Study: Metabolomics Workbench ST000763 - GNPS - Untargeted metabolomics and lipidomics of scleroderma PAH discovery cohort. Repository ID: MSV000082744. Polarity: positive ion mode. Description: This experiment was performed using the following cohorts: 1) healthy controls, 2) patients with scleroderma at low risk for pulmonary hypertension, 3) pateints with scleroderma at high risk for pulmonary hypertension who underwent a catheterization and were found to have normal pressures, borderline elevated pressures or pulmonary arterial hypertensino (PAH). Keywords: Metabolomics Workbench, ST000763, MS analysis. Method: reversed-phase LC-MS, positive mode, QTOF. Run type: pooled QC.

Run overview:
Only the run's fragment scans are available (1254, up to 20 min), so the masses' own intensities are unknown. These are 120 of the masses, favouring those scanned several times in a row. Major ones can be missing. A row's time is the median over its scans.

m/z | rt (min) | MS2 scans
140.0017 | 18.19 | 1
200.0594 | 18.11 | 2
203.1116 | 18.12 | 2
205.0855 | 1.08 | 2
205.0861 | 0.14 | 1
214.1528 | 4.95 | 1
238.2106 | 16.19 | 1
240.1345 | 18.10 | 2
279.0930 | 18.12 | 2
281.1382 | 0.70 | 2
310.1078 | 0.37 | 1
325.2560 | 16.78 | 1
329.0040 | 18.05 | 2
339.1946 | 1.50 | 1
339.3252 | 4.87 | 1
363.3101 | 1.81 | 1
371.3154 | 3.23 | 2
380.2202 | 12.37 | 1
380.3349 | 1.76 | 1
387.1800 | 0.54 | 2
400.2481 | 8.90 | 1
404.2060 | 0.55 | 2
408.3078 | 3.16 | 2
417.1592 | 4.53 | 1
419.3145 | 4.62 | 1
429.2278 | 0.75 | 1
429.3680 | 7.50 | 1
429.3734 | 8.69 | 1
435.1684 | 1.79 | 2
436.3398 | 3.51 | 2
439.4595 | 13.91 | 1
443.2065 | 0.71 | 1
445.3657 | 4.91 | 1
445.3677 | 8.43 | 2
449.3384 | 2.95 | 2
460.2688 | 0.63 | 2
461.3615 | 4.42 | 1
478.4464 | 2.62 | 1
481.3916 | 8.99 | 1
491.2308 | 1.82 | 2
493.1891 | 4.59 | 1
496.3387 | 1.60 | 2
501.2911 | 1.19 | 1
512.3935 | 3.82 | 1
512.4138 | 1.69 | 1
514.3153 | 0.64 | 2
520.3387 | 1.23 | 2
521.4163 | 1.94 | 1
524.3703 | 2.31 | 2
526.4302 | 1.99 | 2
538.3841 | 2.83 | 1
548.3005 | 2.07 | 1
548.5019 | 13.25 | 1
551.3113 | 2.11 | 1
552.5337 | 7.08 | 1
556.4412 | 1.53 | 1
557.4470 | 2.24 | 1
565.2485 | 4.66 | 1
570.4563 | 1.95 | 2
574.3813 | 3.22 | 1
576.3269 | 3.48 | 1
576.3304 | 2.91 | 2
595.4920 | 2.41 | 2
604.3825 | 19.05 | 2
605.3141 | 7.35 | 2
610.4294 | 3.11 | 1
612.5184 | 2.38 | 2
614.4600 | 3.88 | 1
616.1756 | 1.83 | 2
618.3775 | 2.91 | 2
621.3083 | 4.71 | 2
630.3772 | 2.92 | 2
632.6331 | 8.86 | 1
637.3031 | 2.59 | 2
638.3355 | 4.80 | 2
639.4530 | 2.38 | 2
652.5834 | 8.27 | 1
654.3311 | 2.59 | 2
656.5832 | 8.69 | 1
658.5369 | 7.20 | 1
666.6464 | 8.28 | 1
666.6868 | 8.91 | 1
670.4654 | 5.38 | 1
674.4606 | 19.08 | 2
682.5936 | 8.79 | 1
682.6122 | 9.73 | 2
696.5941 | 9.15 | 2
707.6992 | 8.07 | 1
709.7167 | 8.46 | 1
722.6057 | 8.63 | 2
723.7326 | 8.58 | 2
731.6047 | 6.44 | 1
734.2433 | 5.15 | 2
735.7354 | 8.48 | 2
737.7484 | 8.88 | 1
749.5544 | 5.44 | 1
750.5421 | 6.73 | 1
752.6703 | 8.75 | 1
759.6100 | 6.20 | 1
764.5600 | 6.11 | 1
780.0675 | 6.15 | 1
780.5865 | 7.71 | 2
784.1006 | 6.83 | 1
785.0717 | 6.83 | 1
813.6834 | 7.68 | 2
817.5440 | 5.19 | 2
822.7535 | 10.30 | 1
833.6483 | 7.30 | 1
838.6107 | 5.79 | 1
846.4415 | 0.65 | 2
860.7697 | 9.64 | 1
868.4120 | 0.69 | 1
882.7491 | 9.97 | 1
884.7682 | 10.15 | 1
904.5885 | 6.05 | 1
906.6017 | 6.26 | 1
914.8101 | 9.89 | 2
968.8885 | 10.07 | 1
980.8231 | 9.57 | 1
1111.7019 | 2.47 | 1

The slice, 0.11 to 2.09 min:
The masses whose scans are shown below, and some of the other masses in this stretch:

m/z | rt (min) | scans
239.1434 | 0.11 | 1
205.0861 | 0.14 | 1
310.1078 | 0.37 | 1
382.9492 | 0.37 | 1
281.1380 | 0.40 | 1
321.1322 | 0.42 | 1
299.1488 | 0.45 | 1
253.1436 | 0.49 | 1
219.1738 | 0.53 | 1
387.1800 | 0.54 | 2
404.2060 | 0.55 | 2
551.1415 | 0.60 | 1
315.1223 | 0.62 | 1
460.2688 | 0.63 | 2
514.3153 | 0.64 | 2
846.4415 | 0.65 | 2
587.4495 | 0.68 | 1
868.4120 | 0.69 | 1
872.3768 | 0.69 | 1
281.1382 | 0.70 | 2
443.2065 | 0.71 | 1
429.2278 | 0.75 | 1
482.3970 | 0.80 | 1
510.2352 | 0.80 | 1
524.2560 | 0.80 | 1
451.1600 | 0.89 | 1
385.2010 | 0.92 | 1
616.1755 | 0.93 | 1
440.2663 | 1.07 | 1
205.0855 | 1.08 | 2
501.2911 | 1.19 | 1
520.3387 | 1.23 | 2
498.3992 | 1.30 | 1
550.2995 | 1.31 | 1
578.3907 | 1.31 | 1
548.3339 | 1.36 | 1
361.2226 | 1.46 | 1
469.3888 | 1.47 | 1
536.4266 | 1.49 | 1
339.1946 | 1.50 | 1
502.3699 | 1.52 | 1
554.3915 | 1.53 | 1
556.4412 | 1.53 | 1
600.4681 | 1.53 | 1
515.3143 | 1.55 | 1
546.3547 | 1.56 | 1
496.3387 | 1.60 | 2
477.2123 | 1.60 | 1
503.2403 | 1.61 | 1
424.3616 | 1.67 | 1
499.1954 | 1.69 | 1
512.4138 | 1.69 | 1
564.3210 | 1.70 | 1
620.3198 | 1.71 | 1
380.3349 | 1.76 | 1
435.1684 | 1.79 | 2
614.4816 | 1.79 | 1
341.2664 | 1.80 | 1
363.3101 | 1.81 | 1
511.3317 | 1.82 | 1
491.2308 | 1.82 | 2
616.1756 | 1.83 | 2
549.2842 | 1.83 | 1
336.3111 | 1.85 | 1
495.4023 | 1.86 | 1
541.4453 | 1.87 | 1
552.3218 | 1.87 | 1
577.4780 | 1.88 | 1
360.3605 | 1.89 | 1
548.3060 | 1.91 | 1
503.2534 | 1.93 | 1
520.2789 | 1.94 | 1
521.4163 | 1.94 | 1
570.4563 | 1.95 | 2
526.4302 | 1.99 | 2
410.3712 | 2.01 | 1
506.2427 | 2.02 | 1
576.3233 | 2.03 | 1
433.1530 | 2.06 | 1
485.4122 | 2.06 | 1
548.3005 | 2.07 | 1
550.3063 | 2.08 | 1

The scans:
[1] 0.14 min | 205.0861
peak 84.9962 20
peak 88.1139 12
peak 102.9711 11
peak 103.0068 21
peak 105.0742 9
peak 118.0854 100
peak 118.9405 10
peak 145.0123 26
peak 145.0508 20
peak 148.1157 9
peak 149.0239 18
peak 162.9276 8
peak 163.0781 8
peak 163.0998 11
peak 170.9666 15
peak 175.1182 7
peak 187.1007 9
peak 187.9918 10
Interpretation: Precursor loses C4H8 to 149.0239. Best ion formula, uncertain: C12H13O3+. This spectrum alone may not be enough to confirm it.

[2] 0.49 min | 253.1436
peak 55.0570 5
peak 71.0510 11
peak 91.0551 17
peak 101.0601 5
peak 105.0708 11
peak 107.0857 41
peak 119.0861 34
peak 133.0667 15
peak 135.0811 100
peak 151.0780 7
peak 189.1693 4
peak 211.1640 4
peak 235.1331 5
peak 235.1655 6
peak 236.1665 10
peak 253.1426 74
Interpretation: Assigned ions: 135.0811 C9H11O+, 107.0857 C8H11+. C14H21O4+; most likely C14H20O4 as [M+H]+. No structure assigned. (p = 0.93). Likely class: Benzene and substituted derivatives.
Chance of each structure for C14H20O4 [M+H]+:
- Cc1ccc(C2OCC(CO)(CO)CO2)cc1C, p=0.40
- other, p=0.60

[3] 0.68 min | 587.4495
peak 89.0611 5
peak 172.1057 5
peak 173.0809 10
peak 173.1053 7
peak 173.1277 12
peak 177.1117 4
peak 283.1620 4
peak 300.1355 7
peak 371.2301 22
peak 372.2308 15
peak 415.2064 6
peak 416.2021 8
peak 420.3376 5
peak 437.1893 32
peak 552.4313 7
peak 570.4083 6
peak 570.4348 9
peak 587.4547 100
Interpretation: No confident match or formula.

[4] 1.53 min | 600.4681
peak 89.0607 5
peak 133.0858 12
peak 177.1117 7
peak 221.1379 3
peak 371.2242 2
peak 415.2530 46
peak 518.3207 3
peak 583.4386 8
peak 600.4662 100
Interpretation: Fragment formulas: 415.2530 C18H39O10+, 177.1117 C8H17O4+, 133.0858 C6H13O3+. Tentatively Polidocanol, CCCCCCCCCCCCOCCOCCOCCOCCOCCOCCOCCOCCOCCO or a related isomer (C30H62O10, [M+NH4]+). (p = 0.66)

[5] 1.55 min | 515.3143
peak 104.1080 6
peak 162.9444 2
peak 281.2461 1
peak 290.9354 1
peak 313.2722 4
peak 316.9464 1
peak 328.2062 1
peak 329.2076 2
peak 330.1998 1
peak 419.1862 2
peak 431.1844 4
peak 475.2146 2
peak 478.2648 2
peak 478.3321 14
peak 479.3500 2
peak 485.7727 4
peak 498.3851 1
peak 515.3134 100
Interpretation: Low-mass fragments fit 104.1080 C5H14NO+.

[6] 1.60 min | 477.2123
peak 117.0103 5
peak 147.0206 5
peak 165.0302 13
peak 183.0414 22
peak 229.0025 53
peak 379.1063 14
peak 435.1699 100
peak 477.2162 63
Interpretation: Fragment formulas: 435.1699 C19H33O7P2+, 379.1063 C15H25O7P2+, 229.0025 C5H11O6P2+, 147.0206 C5H8O3P+. Best ion formula, uncertain: C22H39O7P2+. (p = 0.74)

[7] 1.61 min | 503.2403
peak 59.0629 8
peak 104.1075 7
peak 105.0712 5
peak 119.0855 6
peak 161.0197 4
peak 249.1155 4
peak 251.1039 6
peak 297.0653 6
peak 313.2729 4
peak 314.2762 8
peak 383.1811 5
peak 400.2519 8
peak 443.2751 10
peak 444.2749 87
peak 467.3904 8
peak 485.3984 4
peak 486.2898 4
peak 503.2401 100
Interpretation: Low-mass fragments fit 119.0855 C9H11+, 104.1075 C5H14NO+.

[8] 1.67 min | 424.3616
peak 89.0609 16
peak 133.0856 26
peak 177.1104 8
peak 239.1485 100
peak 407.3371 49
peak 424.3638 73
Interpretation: Precursor loses NH3 to 407.3371. Fragments: 407.3371 C22H47O6+, 239.1485 C10H23O6+. Likely Laureth-5, CCCCCCCCCCCCOCCOCCOCCOCCOCCO or a close isomer (C22H46O6, [M+NH4]+). (p = 0.78)

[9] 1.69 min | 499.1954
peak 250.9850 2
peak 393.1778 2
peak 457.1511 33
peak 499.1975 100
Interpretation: Precursor loses C3H6 to 457.1511. Best ion formula, uncertain: C22H38NaO7P2+. Another ion of the same compound would help confirm this. (p = 0.66)

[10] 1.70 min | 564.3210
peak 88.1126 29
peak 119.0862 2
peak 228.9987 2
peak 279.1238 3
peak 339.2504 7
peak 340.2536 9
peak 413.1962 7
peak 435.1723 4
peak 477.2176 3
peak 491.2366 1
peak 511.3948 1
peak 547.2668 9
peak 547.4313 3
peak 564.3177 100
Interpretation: Low-mass fragments fit 119.0862 C9H11+, 88.1126 C5H14N+.

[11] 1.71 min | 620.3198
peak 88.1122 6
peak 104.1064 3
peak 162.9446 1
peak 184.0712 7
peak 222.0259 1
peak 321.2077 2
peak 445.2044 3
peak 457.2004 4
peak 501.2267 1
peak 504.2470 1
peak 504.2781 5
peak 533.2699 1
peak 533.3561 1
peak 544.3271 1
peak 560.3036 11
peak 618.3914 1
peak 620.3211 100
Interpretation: Low-mass fragments fit 104.1064 C5H14NO+, 88.1122 C5H14N+.

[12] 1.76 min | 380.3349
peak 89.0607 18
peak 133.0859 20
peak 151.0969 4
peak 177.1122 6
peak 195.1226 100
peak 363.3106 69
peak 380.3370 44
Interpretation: Precursor loses NH3 to 363.3106. Fragments: 363.3106 C20H43O5+, 195.1226 C8H19O5+, 151.0969 C6H15O4+. Likely 3,6,9,12-Tetraoxatetracosan-1-ol, CCCCCCCCCCCCOCCOCCOCCOCCO or a close isomer (C20H42O5, [M+NH4]+). (p = 0.79)

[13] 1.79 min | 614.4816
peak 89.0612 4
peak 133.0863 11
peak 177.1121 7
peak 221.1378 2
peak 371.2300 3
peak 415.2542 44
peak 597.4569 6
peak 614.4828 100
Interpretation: Precursor loses NH3 to 597.4569. Assigned product ions: 597.4569 C31H65O10+, 415.2542 C18H39O10+, 371.2300 C16H35O9+, 221.1378 C10H21O5+, 177.1121 C8H17O4+, 133.0863 C6H13O3+. C31H68NO10+; most likely C31H64O10 as [M+NH4]+. No structure assigned. (p = 0.85).
Chance of each structure for C31H64O10 [M+NH4]+:
- CCCCCCCCCCCCCOCCOCCOCCOCCOCCOCCOCCOCCOCCO, p=0.05
- CCCCCCCC(CCCCC)OCCOCCOCCOCCOCCOCCOCCOCCOCCO, p=0.05
- CCCCCCCCCCCC(C)OCCOCCOCCOCCOCCOCCOCCOCCOCCO (in silico), p=0.03
- other, p=0.87

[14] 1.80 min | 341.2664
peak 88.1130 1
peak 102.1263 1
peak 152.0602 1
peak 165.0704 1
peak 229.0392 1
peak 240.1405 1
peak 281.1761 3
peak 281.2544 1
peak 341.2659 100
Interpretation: Composition C18H38NaO4+; not identified further. Another ion of the same compound would help confirm this.

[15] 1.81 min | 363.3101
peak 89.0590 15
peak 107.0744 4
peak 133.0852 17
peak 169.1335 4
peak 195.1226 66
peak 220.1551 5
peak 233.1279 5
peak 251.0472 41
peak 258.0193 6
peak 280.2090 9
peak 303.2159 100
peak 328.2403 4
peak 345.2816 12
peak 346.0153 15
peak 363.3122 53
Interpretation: Best ion formula, uncertain: C20H43O5+.

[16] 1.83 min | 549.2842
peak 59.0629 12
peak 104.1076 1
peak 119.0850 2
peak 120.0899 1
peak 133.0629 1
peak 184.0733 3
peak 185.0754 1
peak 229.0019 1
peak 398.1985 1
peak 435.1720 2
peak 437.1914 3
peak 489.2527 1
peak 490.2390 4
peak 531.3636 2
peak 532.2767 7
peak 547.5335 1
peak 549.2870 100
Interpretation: Low-mass fragments fit 119.0850 C9H11+, 104.1076 C5H14NO+.

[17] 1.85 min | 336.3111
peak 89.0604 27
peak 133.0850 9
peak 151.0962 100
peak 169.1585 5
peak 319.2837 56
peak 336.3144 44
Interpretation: Peaks explained: 319.2837 C18H39O4+, 169.1585 C11H21O+, 151.0962 C6H15O4+. Likely Triethylene Glycol Monododecyl Ether, CCCCCCCCCCCCOCCOCCOCCO or a close isomer (C18H38O4, [M+NH4]+). (p = 0.80) Likely class: Organooxygen compounds.

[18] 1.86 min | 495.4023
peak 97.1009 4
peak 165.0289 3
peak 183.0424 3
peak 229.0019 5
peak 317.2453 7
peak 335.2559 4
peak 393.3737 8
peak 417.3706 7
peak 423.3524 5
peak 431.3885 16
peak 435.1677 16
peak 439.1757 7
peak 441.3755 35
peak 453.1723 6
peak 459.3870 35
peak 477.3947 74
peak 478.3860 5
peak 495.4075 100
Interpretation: Precursor loses H2O to 477.3947, CH2O2 + H2O to 431.3885. Composition C30H55O5+; not identified further. This scan alone may not settle the call. (p = 0.91)

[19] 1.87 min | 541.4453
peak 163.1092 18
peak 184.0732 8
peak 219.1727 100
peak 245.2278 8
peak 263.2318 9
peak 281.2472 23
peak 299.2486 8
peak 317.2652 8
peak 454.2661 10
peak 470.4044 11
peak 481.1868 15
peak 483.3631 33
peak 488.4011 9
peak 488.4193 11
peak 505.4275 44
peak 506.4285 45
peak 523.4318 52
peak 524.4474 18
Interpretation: Precursor loses 2 H2O to 505.4275. Best ion formula, uncertain: C32H61O6+. This scan alone may not settle the call.

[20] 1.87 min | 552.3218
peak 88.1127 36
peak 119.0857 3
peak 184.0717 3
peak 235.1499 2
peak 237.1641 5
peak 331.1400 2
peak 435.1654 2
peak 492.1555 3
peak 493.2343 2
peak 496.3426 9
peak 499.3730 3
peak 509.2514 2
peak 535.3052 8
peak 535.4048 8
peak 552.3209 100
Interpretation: Low-mass fragments fit 119.0857 C9H11+, 88.1127 C5H14N+.

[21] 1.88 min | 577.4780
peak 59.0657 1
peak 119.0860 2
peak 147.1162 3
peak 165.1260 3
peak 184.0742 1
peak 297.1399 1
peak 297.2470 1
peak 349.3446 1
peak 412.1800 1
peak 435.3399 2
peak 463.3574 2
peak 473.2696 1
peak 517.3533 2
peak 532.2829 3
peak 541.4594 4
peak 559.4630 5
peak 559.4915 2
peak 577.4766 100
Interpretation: Precursor loses 2 H2O to 541.4594. Low-mass fragments fit 147.1162 C11H15+, 119.0860 C9H11+.

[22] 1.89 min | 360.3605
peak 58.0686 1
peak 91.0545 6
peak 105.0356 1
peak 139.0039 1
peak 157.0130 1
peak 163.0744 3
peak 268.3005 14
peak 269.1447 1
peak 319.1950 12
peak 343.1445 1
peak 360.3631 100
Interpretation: Fragment formulas: 268.3005 C18H38N+, 91.0545 C7H7+. [M]+ of C25H46N: Cetalkonium, CCCCCCCCCCCCCCCC[N+](C)(C)Cc1ccccc1, or an isomer much like it. (p = 0.93)

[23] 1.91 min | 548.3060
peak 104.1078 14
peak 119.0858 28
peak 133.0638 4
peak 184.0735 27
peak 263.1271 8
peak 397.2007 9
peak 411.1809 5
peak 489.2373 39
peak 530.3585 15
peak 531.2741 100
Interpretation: Low-mass fragments fit 119.0858 C9H11+, 104.1078 C5H14NO+.

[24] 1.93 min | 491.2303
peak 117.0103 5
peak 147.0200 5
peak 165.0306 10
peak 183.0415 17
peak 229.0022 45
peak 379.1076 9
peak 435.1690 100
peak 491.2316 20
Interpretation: Precursor loses C4H8 to 435.1690. Best ion formula, uncertain: C23H41O7P2+. (p = 0.59) Likely class: Benzene and substituted derivatives.

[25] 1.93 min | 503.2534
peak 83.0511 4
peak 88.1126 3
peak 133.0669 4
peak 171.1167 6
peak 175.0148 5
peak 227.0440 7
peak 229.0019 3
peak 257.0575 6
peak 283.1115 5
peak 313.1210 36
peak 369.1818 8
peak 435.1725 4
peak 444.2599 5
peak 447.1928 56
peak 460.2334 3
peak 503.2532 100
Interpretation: Precursor loses C4H8 to 447.1928. Low-mass fragments fit 171.1167 C13H15+, 88.1126 C5H14N+.

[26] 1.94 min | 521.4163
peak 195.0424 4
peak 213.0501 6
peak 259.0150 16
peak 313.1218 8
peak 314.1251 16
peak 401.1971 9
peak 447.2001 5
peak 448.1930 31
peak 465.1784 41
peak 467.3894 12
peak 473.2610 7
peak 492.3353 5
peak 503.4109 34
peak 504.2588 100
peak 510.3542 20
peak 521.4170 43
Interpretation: Fragment formulas: 503.4109 C32H55O4+, 467.3894 C32H51O2+. Best ion formula, uncertain: C32H57O5+. Much of the strong signal is not assigned to this ion.

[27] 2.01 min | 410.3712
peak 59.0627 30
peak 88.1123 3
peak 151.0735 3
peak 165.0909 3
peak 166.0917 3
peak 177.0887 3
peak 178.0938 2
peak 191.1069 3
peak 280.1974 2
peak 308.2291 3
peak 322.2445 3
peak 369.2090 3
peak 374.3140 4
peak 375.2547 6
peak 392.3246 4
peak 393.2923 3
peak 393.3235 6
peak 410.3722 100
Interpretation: Low-mass fragments fit 88.1123 C5H14N+.

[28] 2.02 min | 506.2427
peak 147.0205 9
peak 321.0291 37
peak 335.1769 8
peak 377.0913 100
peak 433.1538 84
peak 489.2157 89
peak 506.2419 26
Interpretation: Assigned product ions: 489.2157 C23H39O7P2+, 377.0913 C15H23O7P2+. C23H42NO7P2+; most likely C23H38O7P2 as [M+NH4]+. No structure assigned. (p = 0.81).
Chance of each structure for C23H38O7P2 [M+NH4]+:
- CC(C)(C)c1cc(C(C)(C)C)c(OP2OCC3(CO2)COP(=O)(O)OC3)c(C(C)(C)C)c1 (in silico), p=0.18
- other, p=0.82

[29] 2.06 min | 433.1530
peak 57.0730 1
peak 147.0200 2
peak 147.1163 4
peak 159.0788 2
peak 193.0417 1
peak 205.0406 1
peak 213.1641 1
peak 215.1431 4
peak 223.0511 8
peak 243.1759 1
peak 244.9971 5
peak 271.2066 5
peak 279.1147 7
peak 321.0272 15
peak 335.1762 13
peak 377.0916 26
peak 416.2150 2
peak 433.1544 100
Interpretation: Precursor loses C4H8 to 377.0916, H3PO4 to 335.1762. Low-mass fragments fit 147.1163 C11H15+.

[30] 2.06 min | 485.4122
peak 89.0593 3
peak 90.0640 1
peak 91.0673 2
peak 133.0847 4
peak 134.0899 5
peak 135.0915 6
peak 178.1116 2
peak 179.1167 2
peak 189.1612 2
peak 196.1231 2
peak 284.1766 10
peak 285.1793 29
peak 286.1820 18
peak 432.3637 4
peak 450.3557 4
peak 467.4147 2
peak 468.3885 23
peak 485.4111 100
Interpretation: Precursor loses NH3 to 468.3885. Low-mass fragments fit 135.0915 C8H11N2+, 89.0593 C4H9O2+.

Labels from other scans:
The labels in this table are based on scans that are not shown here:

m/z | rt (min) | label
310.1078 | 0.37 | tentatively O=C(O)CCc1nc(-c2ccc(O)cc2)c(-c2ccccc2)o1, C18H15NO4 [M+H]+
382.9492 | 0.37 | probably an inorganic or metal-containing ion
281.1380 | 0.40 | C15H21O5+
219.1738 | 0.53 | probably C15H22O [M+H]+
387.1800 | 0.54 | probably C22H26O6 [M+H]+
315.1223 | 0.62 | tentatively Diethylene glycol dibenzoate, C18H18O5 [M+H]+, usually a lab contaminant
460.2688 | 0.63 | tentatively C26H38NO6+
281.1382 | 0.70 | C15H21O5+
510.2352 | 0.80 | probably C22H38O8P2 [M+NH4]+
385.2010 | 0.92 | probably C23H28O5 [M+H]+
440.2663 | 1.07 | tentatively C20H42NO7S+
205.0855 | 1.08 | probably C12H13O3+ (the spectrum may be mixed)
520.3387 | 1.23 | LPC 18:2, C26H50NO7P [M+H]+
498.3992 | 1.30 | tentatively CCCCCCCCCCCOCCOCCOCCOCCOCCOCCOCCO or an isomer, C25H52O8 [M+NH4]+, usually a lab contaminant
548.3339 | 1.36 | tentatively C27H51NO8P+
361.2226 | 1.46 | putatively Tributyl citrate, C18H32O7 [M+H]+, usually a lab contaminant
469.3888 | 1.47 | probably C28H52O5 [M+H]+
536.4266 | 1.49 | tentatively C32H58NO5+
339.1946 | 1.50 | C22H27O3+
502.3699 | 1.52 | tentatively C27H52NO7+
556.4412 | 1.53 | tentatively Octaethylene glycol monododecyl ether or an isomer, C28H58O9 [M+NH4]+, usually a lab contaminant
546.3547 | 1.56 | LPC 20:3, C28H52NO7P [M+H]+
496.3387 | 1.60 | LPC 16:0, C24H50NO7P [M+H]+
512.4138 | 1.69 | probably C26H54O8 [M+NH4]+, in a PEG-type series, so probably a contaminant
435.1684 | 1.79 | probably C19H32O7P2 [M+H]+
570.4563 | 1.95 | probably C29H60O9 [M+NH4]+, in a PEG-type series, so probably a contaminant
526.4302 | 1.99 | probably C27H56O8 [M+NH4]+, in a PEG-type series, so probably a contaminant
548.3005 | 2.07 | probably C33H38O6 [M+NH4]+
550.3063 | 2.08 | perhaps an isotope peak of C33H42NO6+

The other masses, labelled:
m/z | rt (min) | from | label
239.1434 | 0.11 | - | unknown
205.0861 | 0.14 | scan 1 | tentatively C12H13O3+
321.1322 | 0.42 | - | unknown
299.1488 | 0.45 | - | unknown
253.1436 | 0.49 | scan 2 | probably C14H20O4 [M+H]+
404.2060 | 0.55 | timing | probably [M+NH4]+ of the molecule that gives 387.1800 (C22H26O6)
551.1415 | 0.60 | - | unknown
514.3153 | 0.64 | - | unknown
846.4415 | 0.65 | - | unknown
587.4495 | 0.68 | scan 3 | unknown
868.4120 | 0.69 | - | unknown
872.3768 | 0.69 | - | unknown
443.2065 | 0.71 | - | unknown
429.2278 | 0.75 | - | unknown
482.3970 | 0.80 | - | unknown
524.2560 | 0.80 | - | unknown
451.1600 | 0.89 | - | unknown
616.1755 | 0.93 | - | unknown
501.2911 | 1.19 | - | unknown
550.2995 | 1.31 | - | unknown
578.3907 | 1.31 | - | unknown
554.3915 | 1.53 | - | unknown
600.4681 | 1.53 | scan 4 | tentatively Polidocanol or an isomer, C30H62O10 [M+NH4]+, usually a lab contaminant
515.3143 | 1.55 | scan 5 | unknown
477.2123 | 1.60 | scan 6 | tentatively C22H39O7P2+
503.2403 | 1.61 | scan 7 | unknown
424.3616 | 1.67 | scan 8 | likely Laureth-5 or an isomer, C22H46O6 [M+NH4]+, usually a lab contaminant
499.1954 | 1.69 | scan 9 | tentatively C22H38NaO7P2+
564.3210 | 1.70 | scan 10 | unknown
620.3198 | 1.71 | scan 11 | unknown
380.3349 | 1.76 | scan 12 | likely 3,6,9,12-Tetraoxatetracosan-1-ol or an isomer, C20H42O5 [M+NH4]+, usually a lab contaminant
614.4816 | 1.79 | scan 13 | probably C31H64O10 [M+NH4]+, in a PEG-type series, so probably a contaminant
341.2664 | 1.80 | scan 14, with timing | probably [M+Na]+ of the molecule that gives 336.3111 (likely Triethylene Glycol Monododecyl Ether or an isomer), usually a lab contaminant
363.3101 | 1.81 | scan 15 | tentatively C20H43O5+
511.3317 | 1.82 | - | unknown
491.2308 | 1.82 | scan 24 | tentatively C23H41O7P2+
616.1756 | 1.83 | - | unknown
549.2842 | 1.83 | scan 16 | unknown
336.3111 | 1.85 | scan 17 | likely Triethylene Glycol Monododecyl Ether or an isomer, C18H38O4 [M+NH4]+, usually a lab contaminant
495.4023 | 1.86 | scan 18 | probably C30H55O5+
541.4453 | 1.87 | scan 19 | tentatively C32H61O6+
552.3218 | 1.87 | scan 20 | unknown
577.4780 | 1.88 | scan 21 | unknown
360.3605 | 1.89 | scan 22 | Cetalkonium or an isomer, C25H46N [M]+, usually a lab contaminant
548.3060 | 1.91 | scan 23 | unknown
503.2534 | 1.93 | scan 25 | unknown
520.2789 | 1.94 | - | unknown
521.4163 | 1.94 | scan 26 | tentatively C32H57O5+ (the spectrum may be mixed)
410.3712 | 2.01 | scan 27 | unknown
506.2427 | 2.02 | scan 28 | probably C23H38O7P2 [M+NH4]+
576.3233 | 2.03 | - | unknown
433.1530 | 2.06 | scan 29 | unknown
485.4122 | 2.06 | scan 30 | unknown

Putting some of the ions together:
- At 0.54 min, 2 masses probably come from one molecule, C22H26O6: 387.1800 [M+H]+ and 404.2060 [M+NH4]+.
- At 1.85 min, 2 masses probably come from one molecule, likely Triethylene Glycol Monododecyl Ether or an isomer (C18H38O4), usually a lab contaminant: 336.3111 [M+NH4]+ and 341.2664 [M+Na]+.